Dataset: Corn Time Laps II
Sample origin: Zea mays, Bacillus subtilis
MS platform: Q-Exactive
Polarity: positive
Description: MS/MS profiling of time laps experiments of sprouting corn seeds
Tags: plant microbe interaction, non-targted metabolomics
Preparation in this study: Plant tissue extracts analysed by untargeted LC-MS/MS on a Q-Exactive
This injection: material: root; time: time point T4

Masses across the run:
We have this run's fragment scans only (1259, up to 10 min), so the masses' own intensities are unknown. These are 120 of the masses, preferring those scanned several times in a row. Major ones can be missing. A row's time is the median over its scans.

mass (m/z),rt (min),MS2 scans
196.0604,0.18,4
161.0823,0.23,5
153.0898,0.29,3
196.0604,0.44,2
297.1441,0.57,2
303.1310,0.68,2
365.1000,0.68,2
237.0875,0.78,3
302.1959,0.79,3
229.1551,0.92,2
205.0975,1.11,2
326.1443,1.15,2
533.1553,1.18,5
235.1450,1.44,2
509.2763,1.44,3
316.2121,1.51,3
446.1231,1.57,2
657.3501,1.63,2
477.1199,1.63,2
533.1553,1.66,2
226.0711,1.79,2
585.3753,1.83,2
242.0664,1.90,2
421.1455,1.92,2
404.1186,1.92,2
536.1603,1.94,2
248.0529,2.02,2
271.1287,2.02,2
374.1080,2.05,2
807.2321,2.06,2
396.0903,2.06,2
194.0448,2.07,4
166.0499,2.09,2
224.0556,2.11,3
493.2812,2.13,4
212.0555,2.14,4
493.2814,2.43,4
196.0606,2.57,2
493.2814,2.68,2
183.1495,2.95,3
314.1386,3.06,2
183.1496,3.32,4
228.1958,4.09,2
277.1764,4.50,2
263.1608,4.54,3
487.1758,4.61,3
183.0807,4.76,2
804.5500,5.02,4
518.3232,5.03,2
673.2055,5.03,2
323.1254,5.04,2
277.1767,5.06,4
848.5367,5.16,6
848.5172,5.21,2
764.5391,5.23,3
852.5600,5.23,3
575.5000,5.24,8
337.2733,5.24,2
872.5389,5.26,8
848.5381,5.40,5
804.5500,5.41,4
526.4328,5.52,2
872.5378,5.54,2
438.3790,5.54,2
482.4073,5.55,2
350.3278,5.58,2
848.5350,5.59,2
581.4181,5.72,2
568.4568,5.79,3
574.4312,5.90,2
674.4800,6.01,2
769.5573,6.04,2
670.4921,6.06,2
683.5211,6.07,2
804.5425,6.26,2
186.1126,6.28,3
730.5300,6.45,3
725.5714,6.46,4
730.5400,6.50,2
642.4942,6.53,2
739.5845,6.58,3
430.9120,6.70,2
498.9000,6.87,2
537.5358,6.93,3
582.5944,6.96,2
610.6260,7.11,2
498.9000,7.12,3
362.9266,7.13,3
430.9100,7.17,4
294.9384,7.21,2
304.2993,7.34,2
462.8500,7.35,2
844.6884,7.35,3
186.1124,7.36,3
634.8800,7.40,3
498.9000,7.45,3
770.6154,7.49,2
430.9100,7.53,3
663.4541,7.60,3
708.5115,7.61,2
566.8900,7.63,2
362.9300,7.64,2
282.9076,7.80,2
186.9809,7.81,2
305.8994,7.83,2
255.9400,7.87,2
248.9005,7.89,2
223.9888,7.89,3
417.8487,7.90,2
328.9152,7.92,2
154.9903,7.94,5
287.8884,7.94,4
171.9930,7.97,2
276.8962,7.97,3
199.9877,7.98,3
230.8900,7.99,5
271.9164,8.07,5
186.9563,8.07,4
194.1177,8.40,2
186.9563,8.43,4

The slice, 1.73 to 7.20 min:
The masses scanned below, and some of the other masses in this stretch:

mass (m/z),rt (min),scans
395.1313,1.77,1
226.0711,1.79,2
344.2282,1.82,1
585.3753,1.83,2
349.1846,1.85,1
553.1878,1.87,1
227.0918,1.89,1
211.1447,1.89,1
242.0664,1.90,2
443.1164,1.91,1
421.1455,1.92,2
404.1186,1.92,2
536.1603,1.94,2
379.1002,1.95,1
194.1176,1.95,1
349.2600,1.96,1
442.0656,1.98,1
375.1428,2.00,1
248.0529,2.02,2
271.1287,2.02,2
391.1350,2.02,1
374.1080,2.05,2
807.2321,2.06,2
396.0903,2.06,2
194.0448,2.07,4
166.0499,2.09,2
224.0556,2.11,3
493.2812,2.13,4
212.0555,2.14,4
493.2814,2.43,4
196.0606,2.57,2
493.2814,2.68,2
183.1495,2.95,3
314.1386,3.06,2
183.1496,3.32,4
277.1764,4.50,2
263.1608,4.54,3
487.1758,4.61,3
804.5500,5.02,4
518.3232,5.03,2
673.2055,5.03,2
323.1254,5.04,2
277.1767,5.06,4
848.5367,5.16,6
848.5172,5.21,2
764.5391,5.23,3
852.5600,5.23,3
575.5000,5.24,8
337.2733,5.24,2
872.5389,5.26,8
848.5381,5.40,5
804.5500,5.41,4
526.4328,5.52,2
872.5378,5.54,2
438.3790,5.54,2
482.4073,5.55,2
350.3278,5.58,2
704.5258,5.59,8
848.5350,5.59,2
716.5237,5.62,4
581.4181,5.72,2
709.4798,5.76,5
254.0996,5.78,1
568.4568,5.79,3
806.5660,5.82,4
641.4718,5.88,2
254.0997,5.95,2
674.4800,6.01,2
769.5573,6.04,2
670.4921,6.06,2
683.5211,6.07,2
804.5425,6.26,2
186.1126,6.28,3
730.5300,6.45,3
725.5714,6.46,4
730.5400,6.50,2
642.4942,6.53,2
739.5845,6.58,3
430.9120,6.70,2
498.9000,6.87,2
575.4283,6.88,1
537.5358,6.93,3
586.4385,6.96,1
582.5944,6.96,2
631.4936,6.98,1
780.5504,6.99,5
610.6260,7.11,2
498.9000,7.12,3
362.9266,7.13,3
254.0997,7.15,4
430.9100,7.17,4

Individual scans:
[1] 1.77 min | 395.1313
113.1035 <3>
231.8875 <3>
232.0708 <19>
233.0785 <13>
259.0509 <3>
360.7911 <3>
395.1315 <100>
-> Likely formula C17H24O9 ([M+Na]+, ion C17H24NaO9+).
Candidates for C17H24O9 [M+Na]+, with the chance of each:
- C=CCc1cc(OC)c(OC2OC(CO)C(O)C(O)C2O)c(OC)c1O (in silico): 0.12
- Syringin, COc1cc(C=CCO)cc(OC)c1OC1OC(CO)C(O)C(O)C1O: 0.09
- something else: 0.79
Peak formulas, by exact mass:
- 232.0708 C11H13NaO4+•
- 233.0785 C11H14NaO4+
- 395.1315 C17H24NaO9+ (precursor)

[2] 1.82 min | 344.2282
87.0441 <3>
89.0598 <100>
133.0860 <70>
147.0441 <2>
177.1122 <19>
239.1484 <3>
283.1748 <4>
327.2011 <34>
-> C14H30O8, seen as [M+NH4]+; assigned to heptaethylene glycol, OCCOCCOCCOCCOCCOCCOCCO. Class: Organooxygen compounds.
Candidates for C14H30O8 [M+NH4]+, with the chance of each:
- heptaethylene glycol, OCCOCCOCCOCCOCCOCCOCCO: 0.96
- something else: 0.04
Peak formulas, by exact mass:
- 89.0598 C4H9O2+
- 133.0860 C6H13O3+
- 177.1122 C8H17O4+
- 327.2011 C14H31O8+ (NH3 lost)

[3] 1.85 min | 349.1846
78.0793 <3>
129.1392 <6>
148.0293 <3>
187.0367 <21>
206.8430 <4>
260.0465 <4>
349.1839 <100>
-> Elutes with scan 2, and the two masses fit one molecule, C14H30O8, as [M+NH4]+ there and [M+Na]+ here. [M+Na]+ of C14H30O8, probably heptaethylene glycol, OCCOCCOCCOCCOCCOCCOCCO. Another ion of the same compound would help confirm this.

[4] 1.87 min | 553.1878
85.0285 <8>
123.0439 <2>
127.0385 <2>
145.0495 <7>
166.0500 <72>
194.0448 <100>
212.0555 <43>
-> Tentatively DIBOA dihexose, COc1ccc2c(c1)OC(OC1OC(CO)C(O)C(OC3OC(CO)C(O)C(O)C3O)C1O)C(=O)N2O or a related isomer (C21H29NO15, [M+NH4]+). Class: Benzoxazines.
Candidates for C21H29NO15 [M+NH4]+, with the chance of each:
- DIBOA dihexose, COc1ccc2c(c1)OC(OC1OC(CO)C(O)C(OC3OC(CO)C(O)C(O)C3O)C1O)C(=O)N2O: 0.26
- COc1ccc2c(c1)OC(OC1OC(CO)C(O)C(O)C1O)C(=O)N2OC1OC(CO)C(O)C(O)C1O: 0.13
- COc1ccc2c(c1)OC(OC1OC(COC3OC(CO)C(O)C(O)C3O)C(O)C(O)C1O)C(=O)N2O (in silico): 0.05
- COc1ccc2c(c1)OC(OC1OC(CO)C(OC3OC(CO)C(O)C(O)C3O)C(O)C1O)C(=O)N2O (in silico): 0.03
- DIMBOA + O-Hex-Hex, COc1ccc2c(c1)OC(OC1OC(CO)C(O)C(O)C1OC1OC(CO)C(O)C(O)C1O)C(=O)N2O (in silico): 0.03
- something else: 0.50
Peak formulas, by exact mass:
- 85.0285 C4H5O2+
- 145.0495 C6H9O4+
- 166.0500 C8H8NO3+
- 194.0448 C9H8NO4+
- 212.0555 C9H10NO5+

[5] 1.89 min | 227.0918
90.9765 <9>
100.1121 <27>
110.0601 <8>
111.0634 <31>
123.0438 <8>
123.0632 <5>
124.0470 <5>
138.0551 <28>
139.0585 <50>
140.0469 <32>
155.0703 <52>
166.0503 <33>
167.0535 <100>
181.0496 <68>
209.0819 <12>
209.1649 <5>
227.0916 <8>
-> The ion is C11H15O5+. This scan alone may not settle the call. Much of the strong signal is not assigned to this ion.

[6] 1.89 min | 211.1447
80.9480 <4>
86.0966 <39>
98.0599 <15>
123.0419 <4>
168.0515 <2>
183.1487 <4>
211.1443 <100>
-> Tentatively Cyclo(proline-leucine), CC(C)CC1NC(=O)C2CCCN2C1=O or a related isomer (C11H18N2O2, [M+H]+). Class: Carboxylic acids and derivatives.
Candidates for C11H18N2O2 [M+H]+, with the chance of each:
- Cyclo(proline-leucine), CC(C)CC1NC(=O)C2CCCN2C1=O: 0.43
- something else: 0.57
Peak formulas, by exact mass:
- 86.0966 C5H12N+
- 98.0599 C5H8NO+
- 183.1487 C10H19N2O+ (CO lost)
- 211.1443 C11H19N2O2+ (precursor)

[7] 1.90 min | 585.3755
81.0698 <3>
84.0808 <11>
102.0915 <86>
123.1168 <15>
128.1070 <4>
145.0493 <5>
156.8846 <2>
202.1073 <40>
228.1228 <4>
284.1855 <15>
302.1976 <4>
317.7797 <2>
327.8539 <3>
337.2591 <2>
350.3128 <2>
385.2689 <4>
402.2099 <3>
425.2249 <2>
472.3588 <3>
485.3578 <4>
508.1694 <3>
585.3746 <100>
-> Ion formula probably C30H53N2O9+.
Candidates for C30H52N2O9 [M+H]+, with the chance of each:
- CC1(C)CC(OC(=O)CCC(=O)OC2CC(C)(C)N(CCOC(=O)CCC(=O)O)C(C)(C)C2)CC(C)(C)N1CCO (in silico): 0.10
- something else: 0.90
Peak formulas, by exact mass:
- 84.0808 C5H10N+
- 102.0915 C5H12NO+
- 123.1168 C9H15+
- 128.1070 C7H14NO+
- 145.0493 C6H9O4+
- 202.1073 C9H16NO4+
- 228.1228 C11H18NO4+
- 284.1855 C15H26NO4+
- 302.1976 C15H28NO5+
- 385.2689 C20H37N2O5+
- 485.3578 C26H49N2O6+
- 585.3746 C30H53N2O9+ (precursor)

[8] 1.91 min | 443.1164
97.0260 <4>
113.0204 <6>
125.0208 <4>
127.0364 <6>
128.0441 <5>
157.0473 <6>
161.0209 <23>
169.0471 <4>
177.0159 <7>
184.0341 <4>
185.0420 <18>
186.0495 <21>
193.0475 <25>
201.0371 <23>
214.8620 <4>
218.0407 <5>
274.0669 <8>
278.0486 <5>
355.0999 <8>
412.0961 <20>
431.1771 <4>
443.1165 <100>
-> Likely formula C17H24O12 ([M+Na]+, ion C17H24NaO12+).
Peak formulas, by exact mass:
- 97.0260 C3H6NaO2+
- 113.0204 C3H6NaO3+
- 125.0208 C4H6NaO3+
- 127.0364 C4H8NaO3+
- 157.0473 C5H10NaO4+
- 161.0209 C7H6NaO3+
- 169.0471 C6H10NaO4+
- 177.0159 C7H6NaO4+
- 185.0420 C6H10NaO5+
- 193.0475 C8H10NaO4+
- 201.0371 C6H10NaO6+
- 355.0999 C14H20NaO9+ (C3H4O3 lost)
- 412.0961 C16H21NaO11+•
- 443.1165 C17H24NaO12+ (precursor)

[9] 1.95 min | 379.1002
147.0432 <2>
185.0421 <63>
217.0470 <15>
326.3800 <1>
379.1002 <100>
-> [M+Na]+ of C16H20O9; probably Feruloyl Hexoside, COc1cc(C=CC(=O)OC2OC(CO)C(O)C(O)C2O)ccc1O or a near isomer.
Candidates for C16H20O9 [M+Na]+, with the chance of each:
- Feruloyl Hexoside, COc1cc(C=CC(=O)OC2OC(CO)C(O)C(O)C2O)ccc1O: 0.27
- COc1cc(C=CC(=O)O)ccc1OC1OC(CO)C(O)C(O)C1O: 0.21
- COc1ccc(C=CC(=O)OC2OC(CO)C(O)C(O)C2O)cc1O: 0.03
- something else: 0.49
Peak formulas, by exact mass:
- 185.0421 C6H10NaO5+
- 217.0470 C10H10NaO4+
- 379.1002 C16H20NaO9+ (precursor)

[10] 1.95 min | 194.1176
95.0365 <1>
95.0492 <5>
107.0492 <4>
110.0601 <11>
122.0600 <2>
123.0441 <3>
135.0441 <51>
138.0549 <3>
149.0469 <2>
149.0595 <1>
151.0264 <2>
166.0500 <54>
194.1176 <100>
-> The ion is C11H16NO2+.
Peak formulas, by exact mass:
- 95.0492 C6H7O+ (C5H9NO lost)
- 107.0492 C7H7O+ (C4H9NO lost)
- 110.0601 C6H8NO+ (C5H8O lost)
- 123.0441 C7H7O2+ (C4H9N lost)
- 135.0441 C8H7O2+ (C3H9N lost)
- 138.0549 C7H8NO2+ (C4H8 lost)
- 194.1176 C11H16NO2+ (precursor)

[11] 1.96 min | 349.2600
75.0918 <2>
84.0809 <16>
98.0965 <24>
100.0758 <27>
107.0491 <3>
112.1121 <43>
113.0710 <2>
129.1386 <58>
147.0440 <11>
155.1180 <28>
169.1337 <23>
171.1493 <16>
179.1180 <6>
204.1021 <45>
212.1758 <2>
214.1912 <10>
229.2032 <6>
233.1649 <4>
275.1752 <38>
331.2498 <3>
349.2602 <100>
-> Ion formula probably C19H33N4O2+.
Candidates for C19H32N4O2 [M+H]+, with the chance of each:
- 8-(4-hydroxyphenyl)-1,5,9,13-tetrazacycloheptadecan-6-one, OC1=NCCCNCCCCNCCCNC(c2ccc(O)cc2)C1 (in silico): 0.09
- 8-(3-hydroxyphenyl)-1,5,9,13-tetrazacycloheptadecan-6-one, O=C1CC(c2cccc(O)c2)NCCCNCCCCNCCCN1: 0.04
- NCCCNCCCCNCCCNC(=O)C=Cc1ccc(O)cc1 (in silico): 0.03
- something else: 0.84
Peak formulas, by exact mass:
- 84.0809 C5H10N+
- 98.0965 C6H12N+
- 100.0758 C5H10NO+
- 107.0491 C7H7O+
- 112.1121 C7H14N+
- 129.1386 C7H17N2+
- 147.0440 C9H7O2+
- 155.1180 C8H15N2O+
- 169.1337 C9H17N2O+
- 171.1493 C9H19N2O+
- 179.1180 C10H15N2O+
- 204.1021 C12H14NO2+
- 212.1758 C11H22N3O+
- 214.1912 C11H24N3O+
- 229.2032 C11H25N4O+
- 233.1649 C14H21N2O+
- 275.1752 C16H23N2O2+ (C3H10N2 lost)
- 331.2498 C19H31N4O+ (H2O lost)
- 349.2602 C19H33N4O2+ (precursor)

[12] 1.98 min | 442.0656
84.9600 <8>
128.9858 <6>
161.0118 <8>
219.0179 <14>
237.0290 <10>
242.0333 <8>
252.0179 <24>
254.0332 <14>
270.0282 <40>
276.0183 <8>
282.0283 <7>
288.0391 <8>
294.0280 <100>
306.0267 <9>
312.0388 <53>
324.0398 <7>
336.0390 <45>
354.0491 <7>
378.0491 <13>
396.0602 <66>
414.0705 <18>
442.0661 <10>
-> Mass differences fit CO to 414.0705, CH2O2 to 396.0602, CH2O2 + H2O to 378.0491. Formula candidates: C14H20NO13S+ 0.25. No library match.

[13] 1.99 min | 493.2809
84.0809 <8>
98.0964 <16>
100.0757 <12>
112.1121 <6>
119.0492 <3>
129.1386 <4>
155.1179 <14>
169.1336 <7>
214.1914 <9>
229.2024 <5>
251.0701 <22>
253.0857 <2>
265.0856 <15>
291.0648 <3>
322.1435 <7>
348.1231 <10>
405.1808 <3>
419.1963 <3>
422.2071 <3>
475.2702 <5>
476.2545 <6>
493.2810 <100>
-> Tentatively O=C1C2c3cc(ccc3OC2c2ccc(O)cc2)C2CC(O)=NCCCN1CCCCNCCCN2 or a related isomer (C28H36N4O4, [M+H]+).
Candidates for C28H36N4O4 [M+H]+, with the chance of each:
- O=C1C2c3cc(ccc3OC2c2ccc(O)cc2)C2CC(O)=NCCCN1CCCCNCCCN2: 0.28
- O=C1CC2NCCCNCCCCN(CCCN1)C(=O)C=Cc1ccc(O)c(c1)Oc1ccc2cc1: 0.17
- O=C1CC2NCCCCNCCCN(CCCN1)C(=O)C1c3cc2ccc3OC1c1ccc(O)cc1: 0.05
- O=C1CC2NCCCNCCCCN(CCCN1)C(=O)C1c3c(cccc32)OC1c1ccc(O)cc1: 0.04
- something else: 0.46
Peak formulas, by exact mass:
- 84.0809 C5H10N+
- 98.0964 C6H12N+
- 100.0757 C5H10NO+
- 112.1121 C7H14N+
- 119.0492 C8H7O+
- 129.1386 C7H17N2+
- 155.1179 C8H15N2O+
- 169.1336 C9H17N2O+
- 214.1914 C11H24N3O+
- 229.2024 C11H25N4O+
- 251.0701 C16H11O3+
- 253.0857 C16H13O3+
- 265.0856 C17H13O3+
- 291.0648 C18H11O4+
- 322.1435 C20H20NO3+
- 348.1231 C21H18NO4+
- 405.1808 C24H25N2O4+ (C4H12N2 lost)
- 419.1963 C25H27N2O4+ (C3H10N2 lost)
- 422.2071 C24H28N3O4+ (C4H9N lost)
- 475.2702 C28H35N4O3+ (H2O lost)
- 476.2545 C28H34N3O4+ (NH3 lost)
- 493.2810 C28H37N4O4+ (precursor)

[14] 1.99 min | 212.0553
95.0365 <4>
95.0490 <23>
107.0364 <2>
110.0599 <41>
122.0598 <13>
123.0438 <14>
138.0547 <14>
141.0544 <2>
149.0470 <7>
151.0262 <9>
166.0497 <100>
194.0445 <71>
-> The ion is C9H10NO5+. Class: Benzoxazines.
Peak formulas, by exact mass:
- 95.0490 C6H7O+
- 110.0599 C6H8NO+
- 122.0598 C7H8NO+ (C2H2O4 lost)
- 123.0438 C7H7O2+ (C2H3NO3 lost)
- 138.0547 C7H8NO2+ (C2H2O3 lost)
- 166.0497 C8H8NO3+ (CH2O2 lost)
- 194.0445 C9H8NO4+ (H2O lost)

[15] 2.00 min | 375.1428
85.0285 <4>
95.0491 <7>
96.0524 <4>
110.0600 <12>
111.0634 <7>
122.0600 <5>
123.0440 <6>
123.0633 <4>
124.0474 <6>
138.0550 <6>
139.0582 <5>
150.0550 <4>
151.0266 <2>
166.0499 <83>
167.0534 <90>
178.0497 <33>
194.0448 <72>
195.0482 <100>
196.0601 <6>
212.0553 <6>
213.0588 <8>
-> By mass alone: 138.0550 C7H8NO2+, 123.0440 C7H7O2+, 110.0600 C6H8NO+, 95.0491 C6H7O+. No confident formula. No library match.

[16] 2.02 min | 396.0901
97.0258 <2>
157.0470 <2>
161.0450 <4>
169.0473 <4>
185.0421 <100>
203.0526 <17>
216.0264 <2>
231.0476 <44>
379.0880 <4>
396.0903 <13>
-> [M+Na]+ of C15H19NO10; probably DIMBOA + O-Hex, COc1ccc2c(c1)OC(OC1OC(CO)C(O)C(O)C1O)C(=O)N2O or a near isomer.
Peak formulas, by exact mass:
- 185.0421 C6H10NaO5+
- 203.0526 C6H12NaO6+
- 231.0476 C7H12NaO7+
- 396.0903 C15H19NNaO10+ (precursor)

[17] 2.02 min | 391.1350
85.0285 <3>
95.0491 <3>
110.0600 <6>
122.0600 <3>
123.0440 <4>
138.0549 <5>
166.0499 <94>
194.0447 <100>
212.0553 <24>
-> Appears at about the same time as scan 16, and the two masses fit one molecule, C15H19NO10, as [M+Na]+ there and [M+NH4]+ here. [M+NH4]+ of C15H19NO10; probably DIMBOA + O-Hex, COc1ccc2c(c1)OC(OC1OC(CO)C(O)C(O)C1O)C(=O)N2O or a near isomer. Class: Organooxygen compounds.
Peak formulas, by exact mass:
- 110.0600 C6H8NO+
- 123.0440 C7H7O2+
- 138.0549 C7H8NO2+
- 166.0499 C8H8NO3+
- 194.0447 C9H8NO4+
- 212.0553 C9H10NO5+

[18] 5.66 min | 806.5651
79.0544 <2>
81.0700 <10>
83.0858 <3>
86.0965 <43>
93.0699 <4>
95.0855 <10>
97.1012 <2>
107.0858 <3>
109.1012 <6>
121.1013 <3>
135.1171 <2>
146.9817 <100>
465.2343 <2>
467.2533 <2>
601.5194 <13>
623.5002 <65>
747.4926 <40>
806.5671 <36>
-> Likely formula C44H82NO8P ([M+Na]+, ion C44H82NNaO8P+). Class: Glycerophospholipids.
Peak formulas, by exact mass:
- 81.0700 C6H9+
- 86.0965 C5H12N+
- 95.0855 C7H11+
- 109.1012 C8H13+
- 146.9817 C2H5NaO4P+
- 747.4926 C41H73NaO8P+ (C3H9N lost)
- 806.5671 C44H82NNaO8P+ (precursor)

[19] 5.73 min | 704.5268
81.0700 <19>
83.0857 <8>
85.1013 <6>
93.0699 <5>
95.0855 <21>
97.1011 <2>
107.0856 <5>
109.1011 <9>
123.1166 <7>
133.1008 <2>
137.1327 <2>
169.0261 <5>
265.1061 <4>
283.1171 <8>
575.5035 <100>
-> Tentatively CCCCCC=CCC=CCCCCCCCC(=O)OC(COC(=O)CCCCCCCCCCCCCCC)COP(=O)(O)OC or a related isomer (C38H71O8P, [M+NH4]+).
Peak formulas, by exact mass:
- 81.0700 C6H9+
- 83.0857 C6H11+
- 85.1013 C6H13+
- 93.0699 C7H9+
- 95.0855 C7H11+
- 107.0856 C8H11+
- 109.1011 C8H13+
- 123.1166 C9H15+
- 169.0261 C4H10O5P+
- 575.5035 C37H67O4+

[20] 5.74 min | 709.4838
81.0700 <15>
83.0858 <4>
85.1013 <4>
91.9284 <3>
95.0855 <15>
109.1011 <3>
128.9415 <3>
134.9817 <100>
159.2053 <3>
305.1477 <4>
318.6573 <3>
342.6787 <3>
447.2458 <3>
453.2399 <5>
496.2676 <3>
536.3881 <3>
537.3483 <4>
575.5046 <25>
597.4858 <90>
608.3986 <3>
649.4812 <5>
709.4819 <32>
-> By mass alone: 95.0855 C7H11+, 81.0700 C6H9+. No confident formula. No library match.

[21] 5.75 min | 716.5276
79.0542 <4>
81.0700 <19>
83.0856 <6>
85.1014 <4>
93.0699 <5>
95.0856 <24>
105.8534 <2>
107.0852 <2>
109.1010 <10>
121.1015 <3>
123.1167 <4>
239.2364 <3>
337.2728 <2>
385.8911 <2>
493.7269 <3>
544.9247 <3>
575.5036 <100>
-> By mass alone: 109.1010 C8H13+, 95.0856 C7H11+, 93.0699 C7H9+, 83.0856 C6H11+, 81.0700 C6H9+. Formula candidates: C37H75NNaO10+ 0.14. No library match.

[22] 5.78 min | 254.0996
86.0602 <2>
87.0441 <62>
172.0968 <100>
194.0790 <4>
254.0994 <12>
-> [M+Na]+ of C10H17NO5; best candidate, uncertain: 2-[acetyl(2-acetyloxyethyl)amino]ethyl acetate, CC(=O)OCCN(CCOC(C)=O)C(C)=O. Class: Carboxylic acids and derivatives.
Candidates for C10H17NO5 [M+Na]+, with the chance of each:
- 2-[acetyl(2-acetyloxyethyl)amino]ethyl acetate, CC(=O)OCCN(CCOC(C)=O)C(C)=O: 0.65
- something else: 0.35
Peak formulas, by exact mass:
- 87.0441 C4H7O2+
- 172.0968 C8H14NO3+ (C2H3NaO2 lost)
- 194.0790 C8H13NNaO3+ (C2H4O2 lost)
- 254.0994 C10H17NNaO5+ (precursor)

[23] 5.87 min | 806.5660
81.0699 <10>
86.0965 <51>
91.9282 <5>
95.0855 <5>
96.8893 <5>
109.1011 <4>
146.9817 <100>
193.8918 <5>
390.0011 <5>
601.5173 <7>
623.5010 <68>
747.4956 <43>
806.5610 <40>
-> Ion formula probably C44H82NNaO8P+. Class: Glycerophospholipids.
Peak formulas, by exact mass:
- 81.0699 C6H9+
- 86.0965 C5H12N+
- 95.0855 C7H11+
- 109.1011 C8H13+
- 146.9817 C2H5NaO4P+
- 747.4956 C41H73NaO8P+ (C3H9N lost)
- 806.5610 C44H82NNaO8P+ (precursor)

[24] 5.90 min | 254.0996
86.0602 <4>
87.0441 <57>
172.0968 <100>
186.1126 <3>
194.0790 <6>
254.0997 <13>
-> [M+Na]+ of C10H17NO5; best candidate, uncertain: 2-[acetyl(2-acetyloxyethyl)amino]ethyl acetate, CC(=O)OCCN(CCOC(C)=O)C(C)=O. Class: Carboxylic acids and derivatives.
Candidates for C10H17NO5 [M+Na]+, with the chance of each:
- 2-[acetyl(2-acetyloxyethyl)amino]ethyl acetate, CC(=O)OCCN(CCOC(C)=O)C(C)=O: 0.65
- something else: 0.35
Peak formulas, by exact mass:
- 87.0441 C4H7O2+
- 172.0968 C8H14NO3+ (C2H3NaO2 lost)
- 194.0790 C8H13NNaO3+ (C2H4O2 lost)
- 254.0997 C10H17NNaO5+ (precursor)

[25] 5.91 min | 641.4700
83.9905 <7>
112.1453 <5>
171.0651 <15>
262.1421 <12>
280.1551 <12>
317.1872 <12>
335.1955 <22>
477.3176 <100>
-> Ion formula probably C35H65N2O8+. Another ion of the same compound would help confirm this.
Peak formulas, by exact mass:
- 171.0651 C8H11O4+
- 280.1551 C15H22NO4+
- 317.1872 C18H25N2O3+
- 335.1955 C18H27N2O4+
- 477.3176 C23H45N2O8+

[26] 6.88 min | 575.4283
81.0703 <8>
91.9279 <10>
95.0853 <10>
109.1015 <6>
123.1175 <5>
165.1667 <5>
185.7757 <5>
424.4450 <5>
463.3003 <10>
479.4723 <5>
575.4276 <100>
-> The ion is C33H60NaO6+. Another ion of the same compound would help confirm this.

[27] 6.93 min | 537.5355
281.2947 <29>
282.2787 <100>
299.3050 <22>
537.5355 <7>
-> [M+H]+ of C34H68N2O2; probably N-[2-(hexadecanoylamino)ethyl]hexadecanamide, CCCCCCCCCCCCCCCC(=O)NCCNC(=O)CCCCCCCCCCCCCCC or a near isomer. Class: Fatty Acyls.
Peak formulas, by exact mass:
- 281.2947 C18H37N2+
- 282.2787 C18H36NO+
- 299.3050 C18H39N2O+
- 537.5355 C34H69N2O2+ (precursor)

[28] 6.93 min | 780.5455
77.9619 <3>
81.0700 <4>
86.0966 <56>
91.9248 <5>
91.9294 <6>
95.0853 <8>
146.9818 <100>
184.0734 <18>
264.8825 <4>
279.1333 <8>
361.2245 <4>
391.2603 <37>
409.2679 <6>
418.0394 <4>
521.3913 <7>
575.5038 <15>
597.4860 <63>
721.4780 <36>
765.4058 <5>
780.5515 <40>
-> By mass alone: 95.0853 C7H11+, 86.0966 C5H12N+. No confident formula. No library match.

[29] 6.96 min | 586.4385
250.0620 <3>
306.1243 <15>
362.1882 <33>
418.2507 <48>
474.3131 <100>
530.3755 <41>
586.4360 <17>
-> Likely formula C36H60NO3P ([M+H]+, ion C36H61NO3P+). Class: Benzene and substituted derivatives.
Candidates for C36H60NO3P [M+H]+, with the chance of each:
- CCCCN(CCCC)P(=O)(Oc1ccc(C(C)(C)C)cc1C(C)(C)C)Oc1ccc(C(C)(C)C)cc1C(C)(C)C (in silico): 0.11
- CC(C)(C)c1cc(C(C)(C)C)c(OP(N)(=O)Oc2c(C(C)(C)C)cc(C(C)(C)C)cc2C(C)(C)C)c(C(C)(C)C)c1 (in silico): 0.03
- something else: 0.86
Peak formulas, by exact mass:
- 306.1243 C16H21NO3P+
- 362.1882 C20H29NO3P+
- 418.2507 C24H37NO3P+
- 474.3131 C28H45NO3P+
- 530.3755 C32H53NO3P+ (C4H8 lost)
- 586.4360 C36H61NO3P+ (precursor)

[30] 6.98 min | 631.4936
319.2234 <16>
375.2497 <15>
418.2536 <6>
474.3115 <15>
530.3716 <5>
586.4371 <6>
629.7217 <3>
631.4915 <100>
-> Ion formula probably C37H68NaO6+.

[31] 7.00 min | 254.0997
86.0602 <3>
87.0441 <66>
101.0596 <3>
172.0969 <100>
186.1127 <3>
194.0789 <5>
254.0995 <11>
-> [M+Na]+ of C10H17NO5; best candidate, uncertain: 2-[acetyl(2-acetyloxyethyl)amino]ethyl acetate, CC(=O)OCCN(CCOC(C)=O)C(C)=O. Class: Carboxylic acids and derivatives.
Candidates for C10H17NO5 [M+Na]+, with the chance of each:
- 2-[acetyl(2-acetyloxyethyl)amino]ethyl acetate, CC(=O)OCCN(CCOC(C)=O)C(C)=O: 0.65
- something else: 0.35
Peak formulas, by exact mass:
- 87.0441 C4H7O2+
- 172.0969 C8H14NO3+ (C2H3NaO2 lost)
- 194.0789 C8H13NNaO3+ (C2H4O2 lost)
- 254.0995 C10H17NNaO5+ (precursor)

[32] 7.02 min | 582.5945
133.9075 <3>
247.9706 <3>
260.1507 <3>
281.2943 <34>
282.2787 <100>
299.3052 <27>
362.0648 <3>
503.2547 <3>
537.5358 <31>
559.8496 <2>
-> Tentatively N-[2-(hexadecanoylamino)ethyl]octadecanamide, CCCCCCCCCCCCCCCCCC(=O)NCCNC(=O)CCCCCCCCCCCCCCC or a related isomer (C36H72N2O2, [M+NH4]+).
Peak formulas, by exact mass:
- 281.2943 C18H37N2+
- 282.2787 C18H36NO+
- 299.3052 C18H39N2O+
- 537.5358 C34H69N2O2+ (C2H7N lost)

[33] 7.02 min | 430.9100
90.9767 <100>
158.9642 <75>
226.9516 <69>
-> Reads as salt cluster ion.

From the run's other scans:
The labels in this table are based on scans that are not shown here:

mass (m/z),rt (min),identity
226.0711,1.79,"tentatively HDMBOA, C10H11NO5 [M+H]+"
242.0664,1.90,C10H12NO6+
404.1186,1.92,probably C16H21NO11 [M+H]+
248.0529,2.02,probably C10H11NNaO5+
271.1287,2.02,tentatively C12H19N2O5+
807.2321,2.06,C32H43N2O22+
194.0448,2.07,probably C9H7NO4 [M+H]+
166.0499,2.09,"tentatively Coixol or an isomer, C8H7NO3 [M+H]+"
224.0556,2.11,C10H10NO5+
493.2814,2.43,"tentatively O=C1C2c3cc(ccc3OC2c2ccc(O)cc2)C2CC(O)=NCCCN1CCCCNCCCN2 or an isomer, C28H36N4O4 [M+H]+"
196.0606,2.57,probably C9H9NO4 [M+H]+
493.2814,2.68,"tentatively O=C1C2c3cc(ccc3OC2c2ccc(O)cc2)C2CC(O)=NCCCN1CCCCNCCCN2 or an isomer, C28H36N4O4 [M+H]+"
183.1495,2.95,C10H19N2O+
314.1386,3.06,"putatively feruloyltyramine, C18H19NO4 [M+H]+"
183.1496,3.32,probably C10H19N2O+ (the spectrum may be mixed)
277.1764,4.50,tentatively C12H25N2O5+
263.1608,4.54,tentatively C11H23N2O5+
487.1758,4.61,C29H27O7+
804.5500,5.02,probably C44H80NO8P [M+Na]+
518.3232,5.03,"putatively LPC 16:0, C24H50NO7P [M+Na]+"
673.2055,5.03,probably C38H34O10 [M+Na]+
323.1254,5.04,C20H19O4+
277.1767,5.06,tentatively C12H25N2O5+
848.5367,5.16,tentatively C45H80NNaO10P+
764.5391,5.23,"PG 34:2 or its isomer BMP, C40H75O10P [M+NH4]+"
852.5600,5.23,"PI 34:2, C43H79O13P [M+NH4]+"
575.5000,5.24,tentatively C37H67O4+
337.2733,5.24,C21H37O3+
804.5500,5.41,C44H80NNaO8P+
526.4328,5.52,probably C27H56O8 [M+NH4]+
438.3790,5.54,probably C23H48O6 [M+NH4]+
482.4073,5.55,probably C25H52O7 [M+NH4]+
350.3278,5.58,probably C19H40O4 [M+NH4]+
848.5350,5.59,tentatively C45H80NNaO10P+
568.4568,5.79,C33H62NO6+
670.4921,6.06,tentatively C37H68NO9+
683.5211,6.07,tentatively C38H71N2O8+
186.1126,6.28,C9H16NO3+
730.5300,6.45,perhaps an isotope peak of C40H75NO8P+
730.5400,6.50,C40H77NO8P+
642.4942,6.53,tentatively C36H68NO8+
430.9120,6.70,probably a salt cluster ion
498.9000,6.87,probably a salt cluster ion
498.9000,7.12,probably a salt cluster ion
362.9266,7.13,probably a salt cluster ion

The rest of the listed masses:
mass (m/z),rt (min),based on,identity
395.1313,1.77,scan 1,probably C17H24O9 [M+Na]+
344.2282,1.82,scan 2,"heptaethylene glycol, C14H30O8 [M+NH4]+, usually a lab contaminant"
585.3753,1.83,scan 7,tentatively C30H53N2O9+
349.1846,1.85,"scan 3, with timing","probably [M+Na]+ of the molecule that gives 344.2282 (heptaethylene glycol), usually a lab contaminant"
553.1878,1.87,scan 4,"tentatively DIBOA dihexose or an isomer, C21H29NO15 [M+NH4]+"
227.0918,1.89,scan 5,probably C11H15O5+ (the spectrum may be mixed)
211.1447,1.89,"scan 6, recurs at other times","tentatively Cyclo(proline-leucine) or an isomer, C11H18N2O2 [M+H]+ (perhaps background, or a peak's tail)"
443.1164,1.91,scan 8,probably C17H24O12 [M+Na]+
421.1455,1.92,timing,probably [M+NH4]+ of the molecule that gives 404.1186 (C16H21NO11)
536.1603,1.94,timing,probably [M+H]+ of the molecule that gives 553.1878 (tentatively DIBOA dihexose or an isomer)
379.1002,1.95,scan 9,"likely Feruloyl Hexoside or an isomer, C16H20O9 [M+Na]+"
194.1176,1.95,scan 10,C11H16NO2+
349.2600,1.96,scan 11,tentatively C19H33N4O2+
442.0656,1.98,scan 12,unknown
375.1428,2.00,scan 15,unknown
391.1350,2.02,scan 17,"likely DIMBOA + O-Hex or an isomer, C15H19NO10 [M+NH4]+"
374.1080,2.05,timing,probably [M+H]+ of the molecule that gives 391.1350 (likely DIMBOA + O-Hex or an isomer)
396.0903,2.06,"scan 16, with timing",probably [M+Na]+ of the molecule that gives 391.1350 (likely DIMBOA + O-Hex or an isomer)
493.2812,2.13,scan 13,"tentatively O=C1C2c3cc(ccc3OC2c2ccc(O)cc2)C2CC(O)=NCCCN1CCCCNCCCN2 or an isomer, C28H36N4O4 [M+H]+"
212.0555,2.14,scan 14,C9H10NO5+
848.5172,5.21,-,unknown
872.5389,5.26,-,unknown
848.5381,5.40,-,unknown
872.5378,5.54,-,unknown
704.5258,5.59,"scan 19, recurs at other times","tentatively CCCCCC=CCC=CCCCCCCCC(=O)OC(COC(=O)CCCCCCCCCCCCCCC)COP(=O)(O)OC or an isomer, C38H71O8P [M+NH4]+ (perhaps background, or a peak's tail)"
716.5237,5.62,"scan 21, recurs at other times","unknown (perhaps background, or a peak's tail)"
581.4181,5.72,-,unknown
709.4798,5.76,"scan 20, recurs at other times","unknown (perhaps background, or a peak's tail)"
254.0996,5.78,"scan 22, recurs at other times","tentatively 2-[acetyl(2-acetyloxyethyl)amino]ethyl acetate, C10H17NO5 [M+Na]+, usually a lab contaminant (perhaps background, or a peak's tail)"
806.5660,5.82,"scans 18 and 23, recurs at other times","probably C44H82NO8P [M+Na]+ (perhaps background, or a peak's tail)"
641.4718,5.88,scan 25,tentatively C35H65N2O8+
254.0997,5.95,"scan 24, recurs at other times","tentatively 2-[acetyl(2-acetyloxyethyl)amino]ethyl acetate, C10H17NO5 [M+Na]+, usually a lab contaminant (perhaps background, or a peak's tail)"
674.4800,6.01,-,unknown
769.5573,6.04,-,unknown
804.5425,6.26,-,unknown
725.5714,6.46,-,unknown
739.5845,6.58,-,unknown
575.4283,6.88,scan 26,probably C33H60NaO6+
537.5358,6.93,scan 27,"likely N-[2-(hexadecanoylamino)ethyl]hexadecanamide or an isomer, C34H68N2O2 [M+H]+, usually a lab contaminant"
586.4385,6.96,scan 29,probably C36H60NO3P [M+H]+
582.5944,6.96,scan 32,"tentatively N-[2-(hexadecanoylamino)ethyl]octadecanamide or an isomer, C36H72N2O2 [M+NH4]+, usually a lab contaminant"
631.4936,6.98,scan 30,tentatively C37H68NaO6+
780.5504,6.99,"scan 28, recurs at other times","unknown (perhaps background, or a peak's tail)"
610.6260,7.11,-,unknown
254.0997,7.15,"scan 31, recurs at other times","tentatively 2-[acetyl(2-acetyloxyethyl)amino]ethyl acetate, C10H17NO5 [M+Na]+, usually a lab contaminant (perhaps background, or a peak's tail)"
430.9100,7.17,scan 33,probably a salt cluster ion

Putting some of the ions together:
- At 1.82 min, 2 masses probably come from one molecule, heptaethylene glycol (C14H30O8), usually a lab contaminant: 344.2282 [M+NH4]+ and 349.1846 [M+Na]+.
- At 1.87 min, 2 masses probably come from one molecule, tentatively DIBOA dihexose or an isomer (C21H29NO15): 553.1878 [M+NH4]+ and 536.1603 [M+H]+.
- At 1.92 min, 2 masses probably come from one molecule, C16H21NO11: 404.1186 [M+H]+ and 421.1455 [M+NH4]+.
- At 2.02 min, 3 masses probably come from one molecule, likely DIMBOA + O-Hex or an isomer (C15H19NO10): 391.1350 [M+NH4]+, 374.1080 [M+H]+ and 396.0903 [M+Na]+.